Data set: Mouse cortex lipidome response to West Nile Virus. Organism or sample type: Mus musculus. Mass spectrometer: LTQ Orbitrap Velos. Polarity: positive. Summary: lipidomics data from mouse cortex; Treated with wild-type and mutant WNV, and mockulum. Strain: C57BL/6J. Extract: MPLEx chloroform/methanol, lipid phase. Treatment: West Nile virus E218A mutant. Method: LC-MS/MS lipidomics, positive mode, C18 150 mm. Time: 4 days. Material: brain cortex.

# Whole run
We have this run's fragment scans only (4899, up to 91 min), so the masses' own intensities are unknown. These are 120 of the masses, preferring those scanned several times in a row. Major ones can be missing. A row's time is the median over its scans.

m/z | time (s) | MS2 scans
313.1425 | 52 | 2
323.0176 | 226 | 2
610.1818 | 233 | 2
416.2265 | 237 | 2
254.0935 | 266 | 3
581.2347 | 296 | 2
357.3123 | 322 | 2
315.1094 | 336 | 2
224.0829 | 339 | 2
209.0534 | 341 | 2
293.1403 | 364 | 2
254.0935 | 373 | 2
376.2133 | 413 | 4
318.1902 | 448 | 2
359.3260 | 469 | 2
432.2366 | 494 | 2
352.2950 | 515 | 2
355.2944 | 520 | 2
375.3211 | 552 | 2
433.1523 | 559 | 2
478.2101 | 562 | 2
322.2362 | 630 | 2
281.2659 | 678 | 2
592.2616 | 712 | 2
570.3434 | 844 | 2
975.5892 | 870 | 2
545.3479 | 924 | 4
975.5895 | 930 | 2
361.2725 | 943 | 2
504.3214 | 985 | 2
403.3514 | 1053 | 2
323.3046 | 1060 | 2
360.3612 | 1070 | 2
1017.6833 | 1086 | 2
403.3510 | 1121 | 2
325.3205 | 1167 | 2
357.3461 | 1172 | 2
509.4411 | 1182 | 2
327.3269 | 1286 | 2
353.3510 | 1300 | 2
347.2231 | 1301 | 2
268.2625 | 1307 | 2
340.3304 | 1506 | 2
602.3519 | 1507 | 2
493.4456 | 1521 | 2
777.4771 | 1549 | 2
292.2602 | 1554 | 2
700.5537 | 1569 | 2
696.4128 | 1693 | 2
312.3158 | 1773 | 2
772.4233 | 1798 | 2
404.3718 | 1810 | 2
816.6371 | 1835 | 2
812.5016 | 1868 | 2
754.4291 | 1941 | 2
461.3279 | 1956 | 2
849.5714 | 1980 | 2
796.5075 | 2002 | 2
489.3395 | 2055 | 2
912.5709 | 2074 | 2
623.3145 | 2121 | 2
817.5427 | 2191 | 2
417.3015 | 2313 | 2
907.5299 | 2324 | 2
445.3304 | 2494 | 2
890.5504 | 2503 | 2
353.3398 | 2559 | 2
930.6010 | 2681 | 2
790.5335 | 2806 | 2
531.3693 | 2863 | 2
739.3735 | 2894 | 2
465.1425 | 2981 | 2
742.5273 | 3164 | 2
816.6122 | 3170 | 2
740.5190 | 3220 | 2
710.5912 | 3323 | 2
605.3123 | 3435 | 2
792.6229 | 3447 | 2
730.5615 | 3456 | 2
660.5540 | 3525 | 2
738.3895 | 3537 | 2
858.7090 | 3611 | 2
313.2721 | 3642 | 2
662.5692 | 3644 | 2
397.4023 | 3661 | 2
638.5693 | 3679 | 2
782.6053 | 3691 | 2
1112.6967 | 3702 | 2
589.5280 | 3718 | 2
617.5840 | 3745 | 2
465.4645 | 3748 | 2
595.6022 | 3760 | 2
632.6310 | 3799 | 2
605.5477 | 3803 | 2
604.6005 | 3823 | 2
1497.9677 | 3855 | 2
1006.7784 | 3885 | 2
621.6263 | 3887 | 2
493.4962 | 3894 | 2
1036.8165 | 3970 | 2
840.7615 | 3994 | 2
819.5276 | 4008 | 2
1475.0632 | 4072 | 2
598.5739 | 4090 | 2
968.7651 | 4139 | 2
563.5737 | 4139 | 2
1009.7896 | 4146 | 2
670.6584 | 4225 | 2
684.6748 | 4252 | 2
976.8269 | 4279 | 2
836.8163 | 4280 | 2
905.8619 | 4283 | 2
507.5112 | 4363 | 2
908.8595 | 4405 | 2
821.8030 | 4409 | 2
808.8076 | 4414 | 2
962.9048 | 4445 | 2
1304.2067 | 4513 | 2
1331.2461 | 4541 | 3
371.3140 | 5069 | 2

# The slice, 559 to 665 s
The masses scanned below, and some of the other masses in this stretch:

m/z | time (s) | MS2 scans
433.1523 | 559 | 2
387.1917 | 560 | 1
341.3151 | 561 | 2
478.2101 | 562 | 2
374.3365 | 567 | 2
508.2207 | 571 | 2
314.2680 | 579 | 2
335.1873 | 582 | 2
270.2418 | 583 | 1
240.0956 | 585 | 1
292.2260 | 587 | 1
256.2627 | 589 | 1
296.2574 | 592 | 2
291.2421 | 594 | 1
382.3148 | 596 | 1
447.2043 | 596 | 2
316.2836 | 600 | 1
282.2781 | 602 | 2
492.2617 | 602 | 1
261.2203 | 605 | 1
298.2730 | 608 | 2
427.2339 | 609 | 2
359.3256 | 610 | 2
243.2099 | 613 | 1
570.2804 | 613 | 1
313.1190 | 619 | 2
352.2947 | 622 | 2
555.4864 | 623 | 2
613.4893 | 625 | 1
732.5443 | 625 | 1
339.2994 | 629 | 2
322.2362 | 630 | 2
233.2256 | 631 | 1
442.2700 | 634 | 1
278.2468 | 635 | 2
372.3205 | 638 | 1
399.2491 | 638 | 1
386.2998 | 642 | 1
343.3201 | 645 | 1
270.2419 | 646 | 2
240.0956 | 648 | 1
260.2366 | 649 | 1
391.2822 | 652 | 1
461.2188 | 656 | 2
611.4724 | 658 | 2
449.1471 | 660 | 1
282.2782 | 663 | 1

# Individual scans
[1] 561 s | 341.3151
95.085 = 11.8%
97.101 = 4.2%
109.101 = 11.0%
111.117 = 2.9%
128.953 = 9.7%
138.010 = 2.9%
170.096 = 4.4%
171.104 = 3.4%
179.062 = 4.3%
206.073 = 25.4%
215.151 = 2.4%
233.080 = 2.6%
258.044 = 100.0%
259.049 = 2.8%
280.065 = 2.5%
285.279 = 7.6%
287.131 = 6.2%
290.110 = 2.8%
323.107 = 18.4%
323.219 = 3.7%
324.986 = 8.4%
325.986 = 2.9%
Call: Fragments with one fitting formula: 109.101 C8H13+, 95.085 C7H11+. No confident formula. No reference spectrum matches.

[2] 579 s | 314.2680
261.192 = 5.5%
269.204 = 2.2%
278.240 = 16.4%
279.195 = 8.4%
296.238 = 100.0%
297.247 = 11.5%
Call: Best ion formula, uncertain: C18H36NO3+. Some main peaks are unassigned, so the spectrum may be mixed.

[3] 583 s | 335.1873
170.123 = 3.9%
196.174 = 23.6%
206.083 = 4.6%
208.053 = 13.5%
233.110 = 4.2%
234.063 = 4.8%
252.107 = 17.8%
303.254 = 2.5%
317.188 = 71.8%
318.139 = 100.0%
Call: Composition C19H28ClN2O+; not identified further. This scan alone may not settle the call. Some main peaks are unassigned, so the spectrum may be mixed.

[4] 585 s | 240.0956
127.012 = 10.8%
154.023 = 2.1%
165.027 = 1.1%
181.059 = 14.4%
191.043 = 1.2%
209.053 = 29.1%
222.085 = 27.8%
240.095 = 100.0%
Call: Mass differences fit H2O to 222.085, CH5N to 209.053. No confident formula. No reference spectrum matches.

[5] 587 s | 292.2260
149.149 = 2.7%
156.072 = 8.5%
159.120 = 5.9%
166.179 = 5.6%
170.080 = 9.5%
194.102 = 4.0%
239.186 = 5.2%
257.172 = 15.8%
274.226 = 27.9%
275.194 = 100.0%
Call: Composition C18H30NO2+; not identified further. This scan alone may not settle the call. Some main peaks are unassigned, so the spectrum may be mixed.

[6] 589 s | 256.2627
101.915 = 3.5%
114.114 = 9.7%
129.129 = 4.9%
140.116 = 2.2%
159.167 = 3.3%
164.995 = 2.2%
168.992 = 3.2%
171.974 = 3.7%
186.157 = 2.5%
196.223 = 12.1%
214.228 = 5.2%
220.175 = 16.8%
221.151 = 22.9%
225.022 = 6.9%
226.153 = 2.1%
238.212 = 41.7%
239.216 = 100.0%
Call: Best ion formula, uncertain: C16H34NO+. This scan alone may not settle the call. Some main peaks are unassigned, so the spectrum may be mixed.

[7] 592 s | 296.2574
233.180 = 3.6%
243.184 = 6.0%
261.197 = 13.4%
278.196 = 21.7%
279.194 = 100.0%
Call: Composition C18H34NO2+; not identified further. This scan alone may not settle the call. Some main peaks are unassigned, so the spectrum may be mixed.

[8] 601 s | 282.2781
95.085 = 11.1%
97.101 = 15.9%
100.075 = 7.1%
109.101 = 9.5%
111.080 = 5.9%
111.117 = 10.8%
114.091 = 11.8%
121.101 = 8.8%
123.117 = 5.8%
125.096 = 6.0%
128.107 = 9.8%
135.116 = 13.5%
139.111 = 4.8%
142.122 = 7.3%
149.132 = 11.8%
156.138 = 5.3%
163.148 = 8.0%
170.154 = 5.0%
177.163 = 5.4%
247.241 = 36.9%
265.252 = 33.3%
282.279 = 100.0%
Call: Tentatively the lipid FA 18:1 amide (C18H35NO, [M+H]+). (p = 0.53).
Fragment ions: m/z 95.085 C7H11+ | m/z 97.101 C7H13+ | m/z 100.075 C5H10NO+ | m/z 109.101 C8H13+ | m/z 111.080 C7H11O+ | m/z 111.117 C8H15+ | m/z 114.091 C6H12NO+ | m/z 121.101 C9H13+ | m/z 123.117 C9H15+ | m/z 125.096 C8H13O+ | m/z 128.107 C7H14NO+ | m/z 135.116 C10H15+ | m/z 139.111 C9H15O+ | m/z 142.122 C8H16NO+ | m/z 149.132 C11H17+ | m/z 156.138 C9H18NO+ | m/z 170.154 C10H20NO+ | m/z 247.241 C18H31+ (loss of H2O + NH3) | m/z 265.252 C18H33O+ (loss of NH3) | m/z 282.279 C18H36NO+ (precursor)

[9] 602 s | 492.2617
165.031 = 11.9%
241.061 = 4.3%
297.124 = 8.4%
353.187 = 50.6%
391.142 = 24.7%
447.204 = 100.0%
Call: Mass differences fit C2H7N to 447.204. Ranked ion formulas (unconfirmed): C23H44NO6P2+ 0.54. If right, neutral C23H43NO6P2, [M+H]+. Assuming C23H44NO6P2+: assigned ions: 447.204 C21H37O6P2+, 391.142 C17H29O6P2+. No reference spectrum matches.

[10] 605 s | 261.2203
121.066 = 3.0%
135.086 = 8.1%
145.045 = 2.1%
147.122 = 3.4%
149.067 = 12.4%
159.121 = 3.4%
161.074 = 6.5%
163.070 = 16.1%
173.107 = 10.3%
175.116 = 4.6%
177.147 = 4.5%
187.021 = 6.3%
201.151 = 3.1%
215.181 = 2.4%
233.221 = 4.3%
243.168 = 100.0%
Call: Composition C18H29O+; not identified further. This scan alone may not settle the call. Some main peaks are unassigned, so the spectrum may be mixed.

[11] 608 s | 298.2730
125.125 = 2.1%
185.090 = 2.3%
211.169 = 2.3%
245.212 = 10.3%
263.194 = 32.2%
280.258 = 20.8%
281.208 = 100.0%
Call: Best ion formula, uncertain: C18H36NO2+. This scan alone may not settle the call. Some main peaks are unassigned, so the spectrum may be mixed.

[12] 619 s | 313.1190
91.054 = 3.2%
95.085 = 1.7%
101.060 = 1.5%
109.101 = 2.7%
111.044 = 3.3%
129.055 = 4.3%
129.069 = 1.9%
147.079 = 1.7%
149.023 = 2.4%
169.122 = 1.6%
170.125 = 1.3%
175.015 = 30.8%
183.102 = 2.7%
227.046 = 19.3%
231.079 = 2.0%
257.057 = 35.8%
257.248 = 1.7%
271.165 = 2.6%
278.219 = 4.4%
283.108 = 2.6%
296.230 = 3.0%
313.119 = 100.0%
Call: Mass differences fit C4H8 to 257.057. Ranked ion formulas (unconfirmed): C15H22O5P+ 0.55; C16H22ClO4+ 0.09. If right, neutral C15H21O5P, [M+H]+. Assuming C15H22O5P+: peaks explained: 283.108 C14H20O4P+, 257.057 C11H14O5P+, 231.079 C10H16O4P+, 227.046 C10H12O4P+, 175.015 C6H8O4P+, 169.122 C10H17O2+, 147.079 C10H11O+, 129.069 C10H9+, 111.044 C6H7O2+, 109.101 C8H13+, 101.060 C5H9O2+, 95.085 C7H11+, 91.054 C7H7+. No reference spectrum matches.

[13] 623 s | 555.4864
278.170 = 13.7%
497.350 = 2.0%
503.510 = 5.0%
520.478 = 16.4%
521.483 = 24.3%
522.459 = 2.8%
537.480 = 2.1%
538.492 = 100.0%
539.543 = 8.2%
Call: Best ion formula, uncertain: C36H63N2O2+. This scan alone may not settle the call. Some main peaks are unassigned, so the spectrum may be mixed.

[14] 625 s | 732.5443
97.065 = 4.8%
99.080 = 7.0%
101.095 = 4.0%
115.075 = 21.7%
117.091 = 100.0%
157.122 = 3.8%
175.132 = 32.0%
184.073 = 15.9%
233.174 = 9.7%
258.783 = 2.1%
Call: Likely PPG (12), CC(O)COC(C)COC(C)COC(C)COC(C)COC(C)COC(C)COC(C)COC(C)COC(C)COC(C)COC(C)CO (C36H74O13, [M+NH4]+). (p = 0.88).
Ranked candidates for C36H74O13 [M+NH4]+: PPG (12), CC(O)COC(C)COC(C)COC(C)COC(C)COC(C)COC(C)COC(C)COC(C)COC(C)COC(C)COC(C)CO, p=88% | not listed, p=12%
Fragment ions: m/z 97.065 C6H9O+ | m/z 99.080 C6H11O+ | m/z 101.095 C6H13O+ | m/z 115.075 C6H11O2+ | m/z 117.091 C6H13O2+ | m/z 175.132 C9H19O3+ | m/z 233.174 C12H25O4+

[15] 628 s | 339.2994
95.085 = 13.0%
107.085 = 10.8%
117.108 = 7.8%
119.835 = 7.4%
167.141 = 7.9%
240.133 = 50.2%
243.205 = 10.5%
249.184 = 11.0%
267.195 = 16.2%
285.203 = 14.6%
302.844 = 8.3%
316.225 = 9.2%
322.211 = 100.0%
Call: Best ion formula, uncertain: C20H39N2O2+. This scan alone may not settle the call.

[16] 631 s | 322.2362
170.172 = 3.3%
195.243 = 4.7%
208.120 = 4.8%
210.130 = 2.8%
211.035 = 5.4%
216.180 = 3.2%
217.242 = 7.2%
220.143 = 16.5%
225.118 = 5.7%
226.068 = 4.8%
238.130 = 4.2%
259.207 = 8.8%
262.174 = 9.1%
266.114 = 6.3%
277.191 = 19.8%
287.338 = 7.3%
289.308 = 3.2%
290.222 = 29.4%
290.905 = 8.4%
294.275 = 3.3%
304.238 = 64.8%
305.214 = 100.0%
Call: Best ion formula, uncertain: C19H32NO3+.

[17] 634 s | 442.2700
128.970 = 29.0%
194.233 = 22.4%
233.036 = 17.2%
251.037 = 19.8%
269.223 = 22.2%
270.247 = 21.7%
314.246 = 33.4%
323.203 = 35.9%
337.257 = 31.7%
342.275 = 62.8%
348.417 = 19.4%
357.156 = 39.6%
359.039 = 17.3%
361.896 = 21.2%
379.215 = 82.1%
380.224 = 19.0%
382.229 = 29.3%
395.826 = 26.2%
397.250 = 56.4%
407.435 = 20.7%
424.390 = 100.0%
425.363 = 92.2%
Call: Mass differences fit CH3NO to 397.250. No confident formula. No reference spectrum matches.

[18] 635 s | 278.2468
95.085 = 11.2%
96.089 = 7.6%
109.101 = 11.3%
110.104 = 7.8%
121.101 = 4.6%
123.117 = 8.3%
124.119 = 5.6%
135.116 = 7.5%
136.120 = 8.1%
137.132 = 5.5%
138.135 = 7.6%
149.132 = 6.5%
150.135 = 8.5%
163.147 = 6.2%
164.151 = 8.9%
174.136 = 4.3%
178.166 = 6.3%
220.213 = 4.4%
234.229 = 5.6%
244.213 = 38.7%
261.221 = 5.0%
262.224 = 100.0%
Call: Composition C18H32NO+; not identified further. This scan alone may not settle the call. Some main peaks are unassigned, so the spectrum may be mixed.

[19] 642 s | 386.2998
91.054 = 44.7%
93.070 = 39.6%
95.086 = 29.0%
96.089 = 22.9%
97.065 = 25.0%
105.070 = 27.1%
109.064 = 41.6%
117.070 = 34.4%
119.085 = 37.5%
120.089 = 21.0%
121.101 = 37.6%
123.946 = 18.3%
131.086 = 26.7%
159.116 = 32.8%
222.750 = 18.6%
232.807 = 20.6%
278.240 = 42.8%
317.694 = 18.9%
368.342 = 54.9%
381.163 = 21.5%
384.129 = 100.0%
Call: Fragments with one fitting formula: 159.116 C12H15+, 131.086 C10H11+, 121.101 C9H13+, 119.085 C9H11+, 117.070 C9H9+, 109.064 C7H9O+, 105.070 C8H9+, 97.065 C6H9O+, 95.086 C7H11+, 93.070 C7H9+, 91.054 C7H7+. Possible markers: 91.054 (benzyl or tropylium). No confident formula. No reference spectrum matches.

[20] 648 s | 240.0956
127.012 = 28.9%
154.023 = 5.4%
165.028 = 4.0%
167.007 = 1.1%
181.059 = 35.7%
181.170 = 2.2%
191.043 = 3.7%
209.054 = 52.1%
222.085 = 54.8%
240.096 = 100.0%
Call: Best ion formula, uncertain: C13H17ClNO+. What was isolated is the M+2 isotope of that ion.

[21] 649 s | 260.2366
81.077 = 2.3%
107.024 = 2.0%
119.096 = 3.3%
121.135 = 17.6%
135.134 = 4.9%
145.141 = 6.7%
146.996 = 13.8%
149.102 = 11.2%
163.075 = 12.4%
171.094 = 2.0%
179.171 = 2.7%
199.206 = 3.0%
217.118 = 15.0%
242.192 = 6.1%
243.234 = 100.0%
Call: Best ion formula, uncertain: C18H30N+. This scan alone may not settle the call. Some main peaks are unassigned, so the spectrum may be mixed.

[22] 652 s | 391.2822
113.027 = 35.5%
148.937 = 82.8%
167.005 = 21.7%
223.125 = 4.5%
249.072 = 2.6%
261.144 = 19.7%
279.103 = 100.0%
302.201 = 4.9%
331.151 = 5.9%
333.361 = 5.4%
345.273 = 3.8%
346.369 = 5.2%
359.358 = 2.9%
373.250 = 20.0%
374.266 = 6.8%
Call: Best ion formula, uncertain: C24H39O4+. This scan alone may not settle the call. Some main peaks are unassigned, so the spectrum may be mixed.

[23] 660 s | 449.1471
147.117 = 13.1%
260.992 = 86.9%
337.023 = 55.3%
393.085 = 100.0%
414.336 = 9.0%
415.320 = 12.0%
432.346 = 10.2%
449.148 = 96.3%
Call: Mass differences fit C4H8 to 393.085. Fragments with one fitting formula: 147.117 C11H15+. Ranked ion formulas (unconfirmed): C20H25N4O6S+ 0.14. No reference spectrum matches.

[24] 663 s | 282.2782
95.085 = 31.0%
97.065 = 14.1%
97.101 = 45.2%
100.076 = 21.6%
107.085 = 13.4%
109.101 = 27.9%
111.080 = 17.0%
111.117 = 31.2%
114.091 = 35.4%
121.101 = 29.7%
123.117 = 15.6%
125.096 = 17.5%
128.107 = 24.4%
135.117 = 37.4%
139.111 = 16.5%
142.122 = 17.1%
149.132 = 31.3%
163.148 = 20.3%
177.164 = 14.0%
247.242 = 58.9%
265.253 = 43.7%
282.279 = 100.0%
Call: Tentatively the lipid FA 18:1 amide (C18H35NO, [M+H]+). (p = 0.53).
Fragment ions: m/z 95.085 C7H11+ | m/z 97.065 C6H9O+ | m/z 97.101 C7H13+ | m/z 100.076 C5H10NO+ | m/z 107.085 C8H11+ | m/z 109.101 C8H13+ | m/z 111.080 C7H11O+ | m/z 111.117 C8H15+ | m/z 114.091 C6H12NO+ | m/z 121.101 C9H13+ | m/z 123.117 C9H15+ | m/z 125.096 C8H13O+ | m/z 128.107 C7H14NO+ | m/z 135.117 C10H15+ | m/z 139.111 C9H15O+ | m/z 142.122 C8H16NO+ | m/z 149.132 C11H17+ | m/z 247.242 C18H31+ (loss of H2O + NH3) | m/z 265.253 C18H33O+ (loss of NH3) | m/z 282.279 C18H36NO+ (precursor)

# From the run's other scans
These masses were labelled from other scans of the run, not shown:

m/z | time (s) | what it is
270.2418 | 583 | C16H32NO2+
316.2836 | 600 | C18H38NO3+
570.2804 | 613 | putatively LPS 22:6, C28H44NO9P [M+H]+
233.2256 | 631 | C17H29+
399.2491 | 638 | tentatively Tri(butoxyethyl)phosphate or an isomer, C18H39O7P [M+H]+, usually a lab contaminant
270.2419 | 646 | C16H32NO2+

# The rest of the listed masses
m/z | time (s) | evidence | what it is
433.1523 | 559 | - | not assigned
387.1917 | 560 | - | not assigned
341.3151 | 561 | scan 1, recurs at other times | not assigned (perhaps background, or a peak's tail)
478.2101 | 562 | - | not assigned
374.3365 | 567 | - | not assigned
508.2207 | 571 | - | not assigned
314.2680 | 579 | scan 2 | tentatively C18H36NO3+ (the spectrum may be mixed)
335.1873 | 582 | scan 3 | probably C19H28ClN2O+ (the spectrum may be mixed)
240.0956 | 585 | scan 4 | not assigned
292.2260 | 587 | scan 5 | probably C18H30NO2+ (the spectrum may be mixed)
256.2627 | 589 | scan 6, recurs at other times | tentatively C16H34NO+ (the spectrum may be mixed) (perhaps background, or a peak's tail)
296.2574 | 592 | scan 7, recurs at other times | probably C18H34NO2+ (the spectrum may be mixed) (perhaps background, or a peak's tail)
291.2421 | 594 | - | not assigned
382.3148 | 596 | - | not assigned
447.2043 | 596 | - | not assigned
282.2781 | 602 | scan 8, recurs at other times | tentatively FA 18:1 amide, C18H35NO [M+H]+, usually a lab contaminant (perhaps background, or a peak's tail)
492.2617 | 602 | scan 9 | not assigned
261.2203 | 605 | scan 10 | probably C18H29O+ (the spectrum may be mixed)
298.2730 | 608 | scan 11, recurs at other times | tentatively C18H36NO2+ (the spectrum may be mixed) (perhaps background, or a peak's tail)
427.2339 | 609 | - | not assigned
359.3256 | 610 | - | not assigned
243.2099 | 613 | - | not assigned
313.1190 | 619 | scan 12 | not assigned
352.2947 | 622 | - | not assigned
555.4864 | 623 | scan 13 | tentatively C36H63N2O2+ (the spectrum may be mixed)
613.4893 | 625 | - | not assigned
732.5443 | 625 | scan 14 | likely PPG (12), C36H74O13 [M+NH4]+, usually a lab contaminant
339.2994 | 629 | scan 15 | tentatively C20H39N2O2+
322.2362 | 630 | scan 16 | tentatively C19H32NO3+
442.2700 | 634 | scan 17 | not assigned
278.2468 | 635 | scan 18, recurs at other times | probably C18H32NO+ (the spectrum may be mixed) (perhaps background, or a peak's tail)
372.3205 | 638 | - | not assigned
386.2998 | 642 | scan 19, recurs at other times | not assigned (perhaps background, or a peak's tail)
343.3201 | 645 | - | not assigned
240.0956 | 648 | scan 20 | perhaps an isotope peak of C13H17ClNO+
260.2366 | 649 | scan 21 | tentatively C18H30N+ (the spectrum may be mixed)
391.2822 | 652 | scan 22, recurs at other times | tentatively C24H39O4+ (the spectrum may be mixed) (perhaps background, or a peak's tail)
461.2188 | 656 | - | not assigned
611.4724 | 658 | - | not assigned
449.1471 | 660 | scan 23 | not assigned
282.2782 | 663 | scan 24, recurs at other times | tentatively FA 18:1 amide, C18H35NO [M+H]+, usually a lab contaminant (perhaps background, or a peak's tail)